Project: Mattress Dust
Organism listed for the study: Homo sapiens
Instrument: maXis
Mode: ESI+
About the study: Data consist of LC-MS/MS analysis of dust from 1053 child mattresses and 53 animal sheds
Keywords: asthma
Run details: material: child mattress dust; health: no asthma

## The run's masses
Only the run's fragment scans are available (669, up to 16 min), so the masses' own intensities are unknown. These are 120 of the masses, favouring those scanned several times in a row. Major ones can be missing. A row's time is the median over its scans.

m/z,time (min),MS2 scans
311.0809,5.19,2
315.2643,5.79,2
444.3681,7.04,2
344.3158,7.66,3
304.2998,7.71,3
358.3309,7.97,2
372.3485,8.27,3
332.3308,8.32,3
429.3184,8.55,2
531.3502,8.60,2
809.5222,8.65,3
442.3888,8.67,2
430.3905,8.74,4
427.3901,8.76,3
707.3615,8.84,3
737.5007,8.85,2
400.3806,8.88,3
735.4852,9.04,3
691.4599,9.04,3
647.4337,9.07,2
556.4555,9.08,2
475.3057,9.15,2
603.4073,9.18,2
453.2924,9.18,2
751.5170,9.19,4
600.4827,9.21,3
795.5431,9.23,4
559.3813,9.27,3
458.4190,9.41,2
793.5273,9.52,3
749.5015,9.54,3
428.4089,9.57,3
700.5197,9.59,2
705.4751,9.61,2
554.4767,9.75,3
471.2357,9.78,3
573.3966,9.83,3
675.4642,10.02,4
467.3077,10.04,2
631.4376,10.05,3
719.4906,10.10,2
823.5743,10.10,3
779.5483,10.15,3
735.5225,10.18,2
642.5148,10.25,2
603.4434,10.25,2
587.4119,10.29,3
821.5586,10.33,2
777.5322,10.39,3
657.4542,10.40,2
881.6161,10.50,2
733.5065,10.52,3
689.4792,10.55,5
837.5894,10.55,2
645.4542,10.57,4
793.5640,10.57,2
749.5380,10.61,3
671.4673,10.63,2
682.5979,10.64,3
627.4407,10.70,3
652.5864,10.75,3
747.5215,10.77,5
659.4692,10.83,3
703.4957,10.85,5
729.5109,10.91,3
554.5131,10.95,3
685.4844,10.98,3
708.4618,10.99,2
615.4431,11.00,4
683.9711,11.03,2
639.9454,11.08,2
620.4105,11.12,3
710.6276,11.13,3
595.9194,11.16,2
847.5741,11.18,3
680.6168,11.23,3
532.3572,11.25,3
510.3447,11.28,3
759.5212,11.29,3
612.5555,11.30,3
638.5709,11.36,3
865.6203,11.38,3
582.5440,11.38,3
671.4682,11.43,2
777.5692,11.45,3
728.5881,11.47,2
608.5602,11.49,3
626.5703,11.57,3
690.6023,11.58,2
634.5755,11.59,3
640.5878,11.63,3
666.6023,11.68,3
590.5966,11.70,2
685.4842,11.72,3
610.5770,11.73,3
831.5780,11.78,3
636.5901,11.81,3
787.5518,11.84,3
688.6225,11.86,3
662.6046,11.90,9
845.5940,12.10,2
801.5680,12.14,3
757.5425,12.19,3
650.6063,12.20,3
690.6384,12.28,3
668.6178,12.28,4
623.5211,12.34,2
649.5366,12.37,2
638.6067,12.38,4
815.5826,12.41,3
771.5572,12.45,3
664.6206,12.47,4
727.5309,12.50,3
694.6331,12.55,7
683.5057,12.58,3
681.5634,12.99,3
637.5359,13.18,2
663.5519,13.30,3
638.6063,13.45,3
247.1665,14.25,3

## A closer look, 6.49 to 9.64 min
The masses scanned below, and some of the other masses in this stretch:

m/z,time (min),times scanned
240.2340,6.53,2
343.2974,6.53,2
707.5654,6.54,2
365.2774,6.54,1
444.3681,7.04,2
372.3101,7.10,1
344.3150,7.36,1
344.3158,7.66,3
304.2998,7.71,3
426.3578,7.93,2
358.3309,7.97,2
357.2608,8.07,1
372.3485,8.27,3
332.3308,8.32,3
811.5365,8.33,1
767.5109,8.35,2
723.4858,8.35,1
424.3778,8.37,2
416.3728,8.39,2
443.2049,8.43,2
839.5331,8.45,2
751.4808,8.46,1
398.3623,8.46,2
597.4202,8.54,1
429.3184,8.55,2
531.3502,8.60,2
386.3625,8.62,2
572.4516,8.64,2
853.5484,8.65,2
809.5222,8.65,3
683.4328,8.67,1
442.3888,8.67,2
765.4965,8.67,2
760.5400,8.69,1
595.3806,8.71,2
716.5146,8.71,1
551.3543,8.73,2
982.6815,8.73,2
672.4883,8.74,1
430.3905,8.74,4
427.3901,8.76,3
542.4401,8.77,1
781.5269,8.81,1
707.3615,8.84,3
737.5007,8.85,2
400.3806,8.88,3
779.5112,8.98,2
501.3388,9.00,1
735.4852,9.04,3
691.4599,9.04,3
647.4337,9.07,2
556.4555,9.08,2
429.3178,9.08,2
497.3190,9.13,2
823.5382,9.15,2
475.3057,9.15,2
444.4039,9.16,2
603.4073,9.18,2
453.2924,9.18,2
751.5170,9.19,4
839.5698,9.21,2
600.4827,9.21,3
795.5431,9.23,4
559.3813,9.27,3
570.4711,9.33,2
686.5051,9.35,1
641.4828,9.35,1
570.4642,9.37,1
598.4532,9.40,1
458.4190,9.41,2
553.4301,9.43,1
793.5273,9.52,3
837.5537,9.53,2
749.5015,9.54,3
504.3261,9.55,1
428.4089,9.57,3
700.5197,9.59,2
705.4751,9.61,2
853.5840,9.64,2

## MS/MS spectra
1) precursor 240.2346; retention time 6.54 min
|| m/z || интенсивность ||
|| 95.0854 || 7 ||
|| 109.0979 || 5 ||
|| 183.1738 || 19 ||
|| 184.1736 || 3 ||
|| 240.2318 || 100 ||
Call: The ion is C15H30NO+. Estimated probability 0.91.

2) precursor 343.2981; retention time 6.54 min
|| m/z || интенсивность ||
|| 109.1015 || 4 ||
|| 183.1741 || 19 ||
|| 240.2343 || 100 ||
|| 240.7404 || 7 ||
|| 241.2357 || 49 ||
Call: The ion is C19H39N2O3+. Estimated probability 1.00. Class: Carboxylic acids and derivatives.

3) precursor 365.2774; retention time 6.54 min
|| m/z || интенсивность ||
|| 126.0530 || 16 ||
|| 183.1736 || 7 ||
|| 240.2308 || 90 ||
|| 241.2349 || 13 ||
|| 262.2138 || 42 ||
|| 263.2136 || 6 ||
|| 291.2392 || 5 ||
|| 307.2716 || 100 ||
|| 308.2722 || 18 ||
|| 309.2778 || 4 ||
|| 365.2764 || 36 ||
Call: [M+Na]+ of C19H38N2O3: Lauramidopropyl betaine, CCCCCCCCCCCC(=O)NCCC[N+](C)(C)CC(=O)[O-], or an isomer much like it. Estimated probability 0.97. Class: Carboxylic acids and derivatives.

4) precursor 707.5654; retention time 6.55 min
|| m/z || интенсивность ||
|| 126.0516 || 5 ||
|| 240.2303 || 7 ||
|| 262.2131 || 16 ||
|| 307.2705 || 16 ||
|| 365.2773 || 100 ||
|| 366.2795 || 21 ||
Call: Elutes with scan 3, and the two masses fit one molecule, C19H38N2O3, as [M+Na]+ there and [2M+Na]+ here. That would make the ion C38H76N4NaO6+.

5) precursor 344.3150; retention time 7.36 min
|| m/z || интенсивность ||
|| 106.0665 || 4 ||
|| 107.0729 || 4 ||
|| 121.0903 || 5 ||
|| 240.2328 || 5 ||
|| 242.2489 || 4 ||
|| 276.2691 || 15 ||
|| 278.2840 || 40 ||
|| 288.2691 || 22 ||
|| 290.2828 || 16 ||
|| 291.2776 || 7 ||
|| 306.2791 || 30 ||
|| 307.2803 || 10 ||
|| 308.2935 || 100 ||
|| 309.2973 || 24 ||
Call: Ion C20H42NO3+, likely [M+H]+ of C20H41NO3; structure open. Estimated probability 0.99.

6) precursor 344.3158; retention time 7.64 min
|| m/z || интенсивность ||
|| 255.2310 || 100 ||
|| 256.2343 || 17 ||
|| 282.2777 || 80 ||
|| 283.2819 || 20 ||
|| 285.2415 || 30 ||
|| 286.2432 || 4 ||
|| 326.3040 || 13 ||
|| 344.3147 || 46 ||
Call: Best ion formula, uncertain: C20H42NO3+. Estimated probability 0.74.

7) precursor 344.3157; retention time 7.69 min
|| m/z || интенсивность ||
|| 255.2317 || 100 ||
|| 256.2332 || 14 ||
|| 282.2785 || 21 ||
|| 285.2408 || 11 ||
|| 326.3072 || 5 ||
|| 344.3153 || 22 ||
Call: Best ion formula, uncertain: C20H42NO3+. Estimated probability 0.74.

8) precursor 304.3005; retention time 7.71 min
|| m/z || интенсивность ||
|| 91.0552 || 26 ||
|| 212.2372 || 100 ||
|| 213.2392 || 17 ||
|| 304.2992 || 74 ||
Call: [M]+ of C21H38N: Benzododecinium, CCCCCCCCCCCC[N+](C)(C)Cc1ccccc1, or an isomer much like it. Estimated probability 0.97. Class: Benzene and substituted derivatives.

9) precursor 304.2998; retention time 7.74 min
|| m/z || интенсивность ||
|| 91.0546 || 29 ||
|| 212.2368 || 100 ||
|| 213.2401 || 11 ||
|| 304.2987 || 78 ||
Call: [M]+ of C21H38N: Benzododecinium, CCCCCCCCCCCC[N+](C)(C)Cc1ccccc1, or an isomer much like it. Estimated probability 0.97. Class: Benzene and substituted derivatives.

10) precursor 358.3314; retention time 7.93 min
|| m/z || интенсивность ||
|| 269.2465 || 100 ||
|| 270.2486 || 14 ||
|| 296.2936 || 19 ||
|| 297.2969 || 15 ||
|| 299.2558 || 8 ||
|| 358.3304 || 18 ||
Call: The ion is C21H44NO3+. Estimated probability 0.99. Class: Fatty Acyls.

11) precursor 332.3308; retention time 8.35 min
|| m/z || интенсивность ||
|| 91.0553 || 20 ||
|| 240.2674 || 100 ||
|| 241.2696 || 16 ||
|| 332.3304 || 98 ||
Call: [M]+ of C23H42N: Benzyl-dimethyl-tetradecylammonium, CCCCCCCCCCCCCC[N+](C)(C)Cc1ccccc1, or an isomer much like it. Estimated probability 0.97. Class: Benzene and substituted derivatives.

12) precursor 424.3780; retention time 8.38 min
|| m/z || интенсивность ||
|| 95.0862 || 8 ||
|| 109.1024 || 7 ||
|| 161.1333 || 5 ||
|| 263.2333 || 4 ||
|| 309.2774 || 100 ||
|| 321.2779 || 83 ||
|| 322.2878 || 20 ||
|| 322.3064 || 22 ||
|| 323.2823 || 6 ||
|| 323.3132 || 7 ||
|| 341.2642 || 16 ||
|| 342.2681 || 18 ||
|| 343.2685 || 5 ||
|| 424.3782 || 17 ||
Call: Low-mass fragments fit 109.1024 C8H13+, 95.0862 C7H11+. Ranked ion formulas (unconfirmed): C26H50NO3+ 0.63. The first would be C26H49NO3 as [M+H]+.

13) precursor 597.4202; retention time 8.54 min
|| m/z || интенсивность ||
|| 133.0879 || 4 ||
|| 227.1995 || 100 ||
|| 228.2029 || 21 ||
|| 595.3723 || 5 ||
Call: Ion C30H61O11+, likely [M+H]+ of C30H60O11; structure open. Estimated probability 0.98.
Candidates for C30H60O11 [M+H]+, with the chance of each: CCCCCCCCCCCC(=O)OCCOCCOCCOCCOCCOCCOCCOCCOCCO (49%); other (51%)

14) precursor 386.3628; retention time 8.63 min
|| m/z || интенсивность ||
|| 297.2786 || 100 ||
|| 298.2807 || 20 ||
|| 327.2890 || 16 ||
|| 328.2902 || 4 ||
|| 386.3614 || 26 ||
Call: The ion is C23H48NO3+. Estimated probability 0.91. Class: Fatty Acyls.

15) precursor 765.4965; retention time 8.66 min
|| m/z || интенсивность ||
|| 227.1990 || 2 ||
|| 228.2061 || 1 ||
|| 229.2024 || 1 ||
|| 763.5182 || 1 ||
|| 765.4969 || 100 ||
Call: [M+Na]+ of C37H74O14; a weak lead is CCCCCCCCCCCC(=O)OCCOCCOCCOCCOCCOCCOCCOCCOCCOCCOCCOCCOC or something close to it. Estimated probability 0.63. Class: Fatty Acyls. This ion alone may not settle the call.

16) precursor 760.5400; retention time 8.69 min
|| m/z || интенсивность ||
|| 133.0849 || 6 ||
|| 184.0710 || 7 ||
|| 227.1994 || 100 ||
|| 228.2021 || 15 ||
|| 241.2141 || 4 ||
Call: Elutes with scan 15, and together they fit one molecule, C37H74O14, as [M+Na]+ there and [M+NH4]+ here. [M+NH4]+ of C37H74O14; a weak lead is CCCCCCCCCCCC(=O)OCCOCCOCCOCCOCCOCCOCCOCCOCCOCCOCCOCCOC or something close to it. Estimated probability 0.63. Class: Fatty Acyls.

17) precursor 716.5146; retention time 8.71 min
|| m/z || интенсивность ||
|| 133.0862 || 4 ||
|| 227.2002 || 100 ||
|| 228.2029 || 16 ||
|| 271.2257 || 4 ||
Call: Ion C35H74NO13+, likely [M+NH4]+ of C35H70O13; structure open. Estimated probability 0.97. Class: Fatty Acyls.
Candidates for C35H70O13 [M+NH4]+, with the chance of each: CCCCCCCCCCCC(=O)OCCOCCOCCOCCOCCOCCOCCOCCOCCOCCOCCOC (48%); other (52%)

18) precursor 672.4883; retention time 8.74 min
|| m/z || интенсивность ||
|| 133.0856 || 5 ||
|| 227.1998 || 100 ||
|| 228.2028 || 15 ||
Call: [M+NH4]+ of C33H66O12; probably CCCCCCCCCCCC(=O)OCCOCCOCCOCCOCCOCCOCCOCCOCCOCCOC or a near isomer. Estimated probability 0.76. Class: Fatty Acyls.

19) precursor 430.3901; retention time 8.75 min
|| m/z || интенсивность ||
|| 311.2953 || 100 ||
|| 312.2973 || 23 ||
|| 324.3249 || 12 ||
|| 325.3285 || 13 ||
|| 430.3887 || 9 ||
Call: [M]+ of C25H52NO4; a weak lead is bis(2-hydroxyethyl)-methyl-(2-octadecanoyloxyethyl)azanium, CCCCCCCCCCCCCCCCCC(=O)OCC[N+](C)(CCO)CCO or something close to it. Estimated probability 0.61.

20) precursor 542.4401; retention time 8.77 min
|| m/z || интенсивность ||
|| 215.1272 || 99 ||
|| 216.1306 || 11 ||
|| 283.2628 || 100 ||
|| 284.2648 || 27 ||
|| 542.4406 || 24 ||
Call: Best ion formula, uncertain: C31H60NO6+. Estimated probability 0.67.
Candidates for C31H60NO6 [M]+, with the chance of each: CCCCCCCCCCCCCCCC(=O)OCC[N+](C)(C)CCOC(=O)CCCCCCCC(=O)O (in silico) (15%); other (85%)

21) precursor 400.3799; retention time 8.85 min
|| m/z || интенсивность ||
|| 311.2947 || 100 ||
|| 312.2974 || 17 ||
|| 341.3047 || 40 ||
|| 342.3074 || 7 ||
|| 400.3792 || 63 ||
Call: Losses from the precursor: C3H9N to 341.3047. Ion C24H50NO3+, likely [M]+ of C24H50NO3; structure open. Estimated probability 0.81.

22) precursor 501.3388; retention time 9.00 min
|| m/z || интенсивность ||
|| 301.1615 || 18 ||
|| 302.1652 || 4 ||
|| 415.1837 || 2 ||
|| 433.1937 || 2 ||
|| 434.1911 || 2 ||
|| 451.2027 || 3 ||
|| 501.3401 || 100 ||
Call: Ion C25H50NaO8+, likely [M+Na]+ of C25H50O8; structure open. Estimated probability 0.71.
Candidates for C25H50O8 [M+Na]+, with the chance of each: CCCCCCCCCCCC(=O)OCCOCCOCCOCCOCCOCCOC (27%); other (73%)

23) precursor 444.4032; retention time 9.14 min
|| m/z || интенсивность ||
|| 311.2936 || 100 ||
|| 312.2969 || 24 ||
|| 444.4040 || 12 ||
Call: Best ion formula, uncertain: C26H54NO4+. Estimated probability 0.68.
Candidates for C26H54NO4 [M]+, with the chance of each: CCCCCCCCCCCCCCCCCC(=O)OCC[N+](C)(C)CCOCCO (in silico) (11%); other (89%)

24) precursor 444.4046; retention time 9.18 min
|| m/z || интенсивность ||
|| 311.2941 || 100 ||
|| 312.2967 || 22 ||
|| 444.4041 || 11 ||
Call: Best ion formula, uncertain: C26H54NO4+. Estimated probability 0.68.
Candidates for C26H54NO4 [M]+, with the chance of each: CCCCCCCCCCCCCCCCCC(=O)OCC[N+](C)(C)CCOCCO (in silico) (11%); other (89%)

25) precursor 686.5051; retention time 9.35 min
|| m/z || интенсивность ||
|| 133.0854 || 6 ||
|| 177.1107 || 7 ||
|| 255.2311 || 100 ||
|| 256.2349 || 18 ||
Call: Ion C34H72NO12+, likely [M+NH4]+ of C34H68O12; structure open. Estimated probability 0.91. Class: Fatty Acyls.
Candidates for C34H68O12 [M+NH4]+, with the chance of each: CCCCCCCCCCCCCC(=O)OCCOCCOCCOCCOCCOCCOCCOCCOCCOCCO (51%); other (49%)

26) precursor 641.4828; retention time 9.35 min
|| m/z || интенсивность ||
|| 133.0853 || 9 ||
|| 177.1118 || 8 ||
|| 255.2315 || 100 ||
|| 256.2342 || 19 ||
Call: Best ion formula, uncertain: C33H69O11+. The call may need more than this one scan. Estimated probability 0.60.
Candidates for C33H68O11 [M+H]+, with the chance of each: C13-Alcohol-10-ethoxylate, CCCCCCCCCCCCCOCCOCCOCCOCCOCCOCCOCCOCCOCCOCCO (25%); other (75%)

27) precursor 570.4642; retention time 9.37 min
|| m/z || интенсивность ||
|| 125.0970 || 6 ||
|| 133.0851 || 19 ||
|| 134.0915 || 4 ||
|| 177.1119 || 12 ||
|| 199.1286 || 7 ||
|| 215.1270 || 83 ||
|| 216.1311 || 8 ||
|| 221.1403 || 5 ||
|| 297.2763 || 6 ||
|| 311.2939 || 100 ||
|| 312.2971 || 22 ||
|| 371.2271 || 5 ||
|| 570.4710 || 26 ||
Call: Ion C29H64NO9+, likely [M+NH4]+ of C29H60O9; structure open. Estimated probability 0.90. Class: Organooxygen compounds. This scan alone may not settle the call.
Candidates for C29H60O9 [M+NH4]+, with the chance of each: CCCCCCCCCCCCCOCCOCCOCCOCCOCCOCCOCCOCCO (23%); CC(C)CCCCCCCCCCOCCOCCOCCOCCOCCOCCOCCOCCO (8%); other (69%)

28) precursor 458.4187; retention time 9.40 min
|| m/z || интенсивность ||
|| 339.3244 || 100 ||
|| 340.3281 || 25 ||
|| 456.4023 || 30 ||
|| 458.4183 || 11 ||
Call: Ranked ion formulas (unconfirmed): C27H56NO4+ 0.40.

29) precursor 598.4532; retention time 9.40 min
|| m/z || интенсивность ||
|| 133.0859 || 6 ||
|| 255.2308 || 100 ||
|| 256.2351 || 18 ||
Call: [M+NH4]+ of C30H60O10; probably CCCCCCCCCCCCCC(=O)OCCOCCOCCOCCOCCOCCOCCOCCO or a near isomer. Estimated probability 0.73. Class: Fatty Acyls.

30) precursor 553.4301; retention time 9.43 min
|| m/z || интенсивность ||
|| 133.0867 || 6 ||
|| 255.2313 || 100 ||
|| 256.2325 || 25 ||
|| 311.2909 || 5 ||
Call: Best ion formula, uncertain: C29H61O9+. This ion alone may not settle the call. Estimated probability 0.65.

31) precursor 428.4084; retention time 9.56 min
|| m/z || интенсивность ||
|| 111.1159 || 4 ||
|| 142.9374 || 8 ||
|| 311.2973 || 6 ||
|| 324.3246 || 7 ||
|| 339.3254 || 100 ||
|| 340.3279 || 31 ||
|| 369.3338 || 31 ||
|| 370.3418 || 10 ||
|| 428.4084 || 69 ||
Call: Losses from the precursor: C3H9N to 369.3338. Ion C26H54NO3+, likely [M]+ of C26H54NO3; structure open. Estimated probability 0.77.
Candidates for C26H54NO3 [M]+, with the chance of each: CCCCCCCCCCCCCCCCCCCC(=O)OCC[N+](C)(C)CCO (in silico) (17%); other (83%)

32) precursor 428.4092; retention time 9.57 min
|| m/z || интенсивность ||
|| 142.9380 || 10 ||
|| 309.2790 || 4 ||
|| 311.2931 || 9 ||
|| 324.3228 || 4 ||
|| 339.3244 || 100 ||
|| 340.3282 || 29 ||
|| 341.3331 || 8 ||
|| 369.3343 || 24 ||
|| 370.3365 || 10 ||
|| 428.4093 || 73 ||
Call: Losses from the precursor: C3H9N to 369.3343. Ion C26H54NO3+, likely [M]+ of C26H54NO3; structure open. Estimated probability 0.78.
Candidates for C26H54NO3 [M]+, with the chance of each: CCCCCCCCCCCCCCCCCCCC(=O)OCC[N+](C)(C)CCO (in silico) (17%); other (83%)

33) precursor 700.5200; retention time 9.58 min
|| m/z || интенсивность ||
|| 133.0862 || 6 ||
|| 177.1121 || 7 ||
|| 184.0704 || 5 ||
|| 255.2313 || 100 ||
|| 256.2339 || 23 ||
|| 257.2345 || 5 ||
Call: [M+NH4]+ of C35H70O12; a weak lead is CCCCCCCCCCCCCC(=O)OCCOCCOCCOCCOCCOCCOCCOCCOCCOCCOC or something close to it. This scan alone may not settle the call. Estimated probability 0.66.

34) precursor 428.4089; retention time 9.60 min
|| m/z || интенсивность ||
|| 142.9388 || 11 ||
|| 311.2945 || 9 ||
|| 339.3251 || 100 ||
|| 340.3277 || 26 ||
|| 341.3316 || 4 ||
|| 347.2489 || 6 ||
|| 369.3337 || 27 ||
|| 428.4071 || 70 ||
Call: Losses from the precursor: C3H9N to 369.3337. Ion C26H54NO3+, likely [M]+ of C26H54NO3; structure open. Estimated probability 0.78.
Candidates for C26H54NO3 [M]+, with the chance of each: CCCCCCCCCCCCCCCCCCCC(=O)OCC[N+](C)(C)CCO (in silico) (17%); other (83%)

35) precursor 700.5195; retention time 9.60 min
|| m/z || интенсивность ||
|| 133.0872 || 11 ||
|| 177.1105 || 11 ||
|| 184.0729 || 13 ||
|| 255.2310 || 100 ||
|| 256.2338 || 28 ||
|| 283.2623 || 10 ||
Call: [M+NH4]+ of C35H70O12; a weak lead is CCCCCCCCCCCCCC(=O)OCCOCCOCCOCCOCCOCCOCCOCCOCCOCCOC or something close to it. Estimated probability 0.68.

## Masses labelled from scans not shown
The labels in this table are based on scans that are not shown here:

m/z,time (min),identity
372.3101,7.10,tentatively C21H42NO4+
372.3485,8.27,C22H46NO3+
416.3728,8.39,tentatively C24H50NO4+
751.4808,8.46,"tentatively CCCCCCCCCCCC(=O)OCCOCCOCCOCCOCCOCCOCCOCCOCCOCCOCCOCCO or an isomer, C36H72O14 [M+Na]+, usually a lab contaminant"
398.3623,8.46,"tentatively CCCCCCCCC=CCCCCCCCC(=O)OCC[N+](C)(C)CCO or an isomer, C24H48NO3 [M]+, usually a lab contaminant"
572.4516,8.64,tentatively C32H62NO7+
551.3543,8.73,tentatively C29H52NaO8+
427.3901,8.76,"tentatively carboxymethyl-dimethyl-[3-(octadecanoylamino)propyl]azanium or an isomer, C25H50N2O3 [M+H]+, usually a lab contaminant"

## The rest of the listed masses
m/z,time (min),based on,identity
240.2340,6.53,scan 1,C15H30NO+
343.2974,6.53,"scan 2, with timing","probably [M+H]+ of the molecule that gives 365.2774 (Lauramidopropyl betaine or an isomer), usually a lab contaminant"
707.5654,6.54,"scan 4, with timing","probably [2M+Na]+ of the molecule that gives 365.2774 (Lauramidopropyl betaine or an isomer), usually a lab contaminant"
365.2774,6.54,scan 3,"Lauramidopropyl betaine or an isomer, C19H38N2O3 [M+Na]+, usually a lab contaminant"
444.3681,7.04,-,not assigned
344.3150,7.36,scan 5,probably C20H41NO3 [M+H]+
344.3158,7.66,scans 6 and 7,tentatively C20H42NO3+
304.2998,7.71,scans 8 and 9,"Benzododecinium or an isomer, C21H38N [M]+, usually a lab contaminant"
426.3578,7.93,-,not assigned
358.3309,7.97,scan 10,C21H44NO3+
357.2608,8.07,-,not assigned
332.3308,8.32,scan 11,"Benzyl-dimethyl-tetradecylammonium or an isomer, C23H42N [M]+, usually a lab contaminant"
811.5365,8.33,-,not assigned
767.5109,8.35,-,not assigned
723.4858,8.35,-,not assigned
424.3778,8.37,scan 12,not assigned
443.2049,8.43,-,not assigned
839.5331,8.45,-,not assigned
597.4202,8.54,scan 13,probably C30H60O11 [M+H]+
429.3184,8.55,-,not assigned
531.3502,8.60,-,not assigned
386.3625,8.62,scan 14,C23H48NO3+
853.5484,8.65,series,"likely an ethoxylated polymer, in a series with steps of C2H4O"
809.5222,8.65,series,"likely an ethoxylated polymer, in a series with steps of C2H4O"
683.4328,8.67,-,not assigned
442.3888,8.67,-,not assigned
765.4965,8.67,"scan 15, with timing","probably [M+Na]+ of the molecule that gives 760.5400 (C37H74O14), usually a lab contaminant"
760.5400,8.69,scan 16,"tentatively CCCCCCCCCCCC(=O)OCCOCCOCCOCCOCCOCCOCCOCCOCCOCCOCCOCCOC or an isomer, C37H74O14 [M+NH4]+, usually a lab contaminant"
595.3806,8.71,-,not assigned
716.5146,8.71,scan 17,probably C35H70O13 [M+NH4]+
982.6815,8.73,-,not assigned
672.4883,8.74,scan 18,"likely CCCCCCCCCCCC(=O)OCCOCCOCCOCCOCCOCCOCCOCCOCCOCCOC or an isomer, C33H66O12 [M+NH4]+, usually a lab contaminant"
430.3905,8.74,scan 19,"tentatively bis(2-hydroxyethyl)-methyl-(2-octadecanoyloxyethyl)azanium or an isomer, C25H52NO4 [M]+, usually a lab contaminant"
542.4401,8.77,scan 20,tentatively C31H60NO6+
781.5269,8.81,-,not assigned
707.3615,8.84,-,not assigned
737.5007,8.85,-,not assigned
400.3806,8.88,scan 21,probably C24H50NO3 [M]+
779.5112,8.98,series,"likely an ethoxylated polymer, in a series with steps of C2H4O"
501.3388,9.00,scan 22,probably C25H50O8 [M+Na]+
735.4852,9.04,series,"likely an ethoxylated polymer, in a series with steps of C2H4O"
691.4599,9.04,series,"likely an ethoxylated polymer, in a series with steps of C2H4O"
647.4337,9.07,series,"likely an ethoxylated polymer, in a series with steps of C2H4O"
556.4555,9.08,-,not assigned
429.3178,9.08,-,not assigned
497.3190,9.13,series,"likely an ethoxylated polymer, in a series with steps of C2H4O"
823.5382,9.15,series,"likely an ethoxylated polymer, in a series with steps of C2H4O"
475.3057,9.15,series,"likely an ethoxylated polymer, in a series with steps of C2H4O"
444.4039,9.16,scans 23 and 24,tentatively C26H54NO4+
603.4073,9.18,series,"likely an ethoxylated polymer, in a series with steps of C2H4O"
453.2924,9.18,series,"likely an ethoxylated polymer, in a series with steps of C2H4O"
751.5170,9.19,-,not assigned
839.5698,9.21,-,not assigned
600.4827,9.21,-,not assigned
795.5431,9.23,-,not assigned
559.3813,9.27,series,"likely an ethoxylated polymer, in a series with steps of C2H4O"
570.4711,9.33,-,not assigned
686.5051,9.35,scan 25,probably C34H68O12 [M+NH4]+
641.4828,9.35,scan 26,tentatively C33H69O11+
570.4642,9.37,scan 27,probably C29H60O9 [M+NH4]+
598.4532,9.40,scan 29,"likely CCCCCCCCCCCCCC(=O)OCCOCCOCCOCCOCCOCCOCCOCCO or an isomer, C30H60O10 [M+NH4]+, usually a lab contaminant"
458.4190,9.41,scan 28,not assigned
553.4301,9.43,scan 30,tentatively C29H61O9+
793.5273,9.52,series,"likely an ethoxylated polymer, in a series with steps of C2H4O"
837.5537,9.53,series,"likely an ethoxylated polymer, in a series with steps of C2H4O"
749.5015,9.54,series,"likely an ethoxylated polymer, in a series with steps of C2H4O"
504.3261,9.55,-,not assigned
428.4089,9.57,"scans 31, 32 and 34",probably C26H54NO3 [M]+
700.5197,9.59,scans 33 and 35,"tentatively CCCCCCCCCCCCCC(=O)OCCOCCOCCOCCOCCOCCOCCOCCOCCOCCOC or an isomer, C35H70O12 [M+NH4]+, usually a lab contaminant"
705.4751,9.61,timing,"probably [M+Na]+ of the molecule that gives 700.5197 (C35H70O12), usually a lab contaminant"
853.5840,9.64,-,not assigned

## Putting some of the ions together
- At 6.54 min, 3 masses probably come from one molecule, Lauramidopropyl betaine or an isomer (C19H38N2O3), usually a lab contaminant: 365.2774 [M+Na]+, 343.2974 [M+H]+ and 707.5654 [2M+Na]+.
- At 8.69 min, 2 masses probably come from one molecule, tentatively CCCCCCCCCCCC(=O)OCCOCCOCCOCCOCCOCCOCCOCCOCCOCCOCCOCCOC or an isomer (C37H74O14), usually a lab contaminant: 760.5400 [M+NH4]+ and 765.4965 [M+Na]+.
- At 9.59 min, 2 masses probably come from one molecule, tentatively CCCCCCCCCCCCCC(=O)OCCOCCOCCOCCOCCOCCOCCOCCOCCOCCOC or an isomer (C35H70O12), usually a lab contaminant: 700.5197 [M+NH4]+ and 705.4751 [M+Na]+.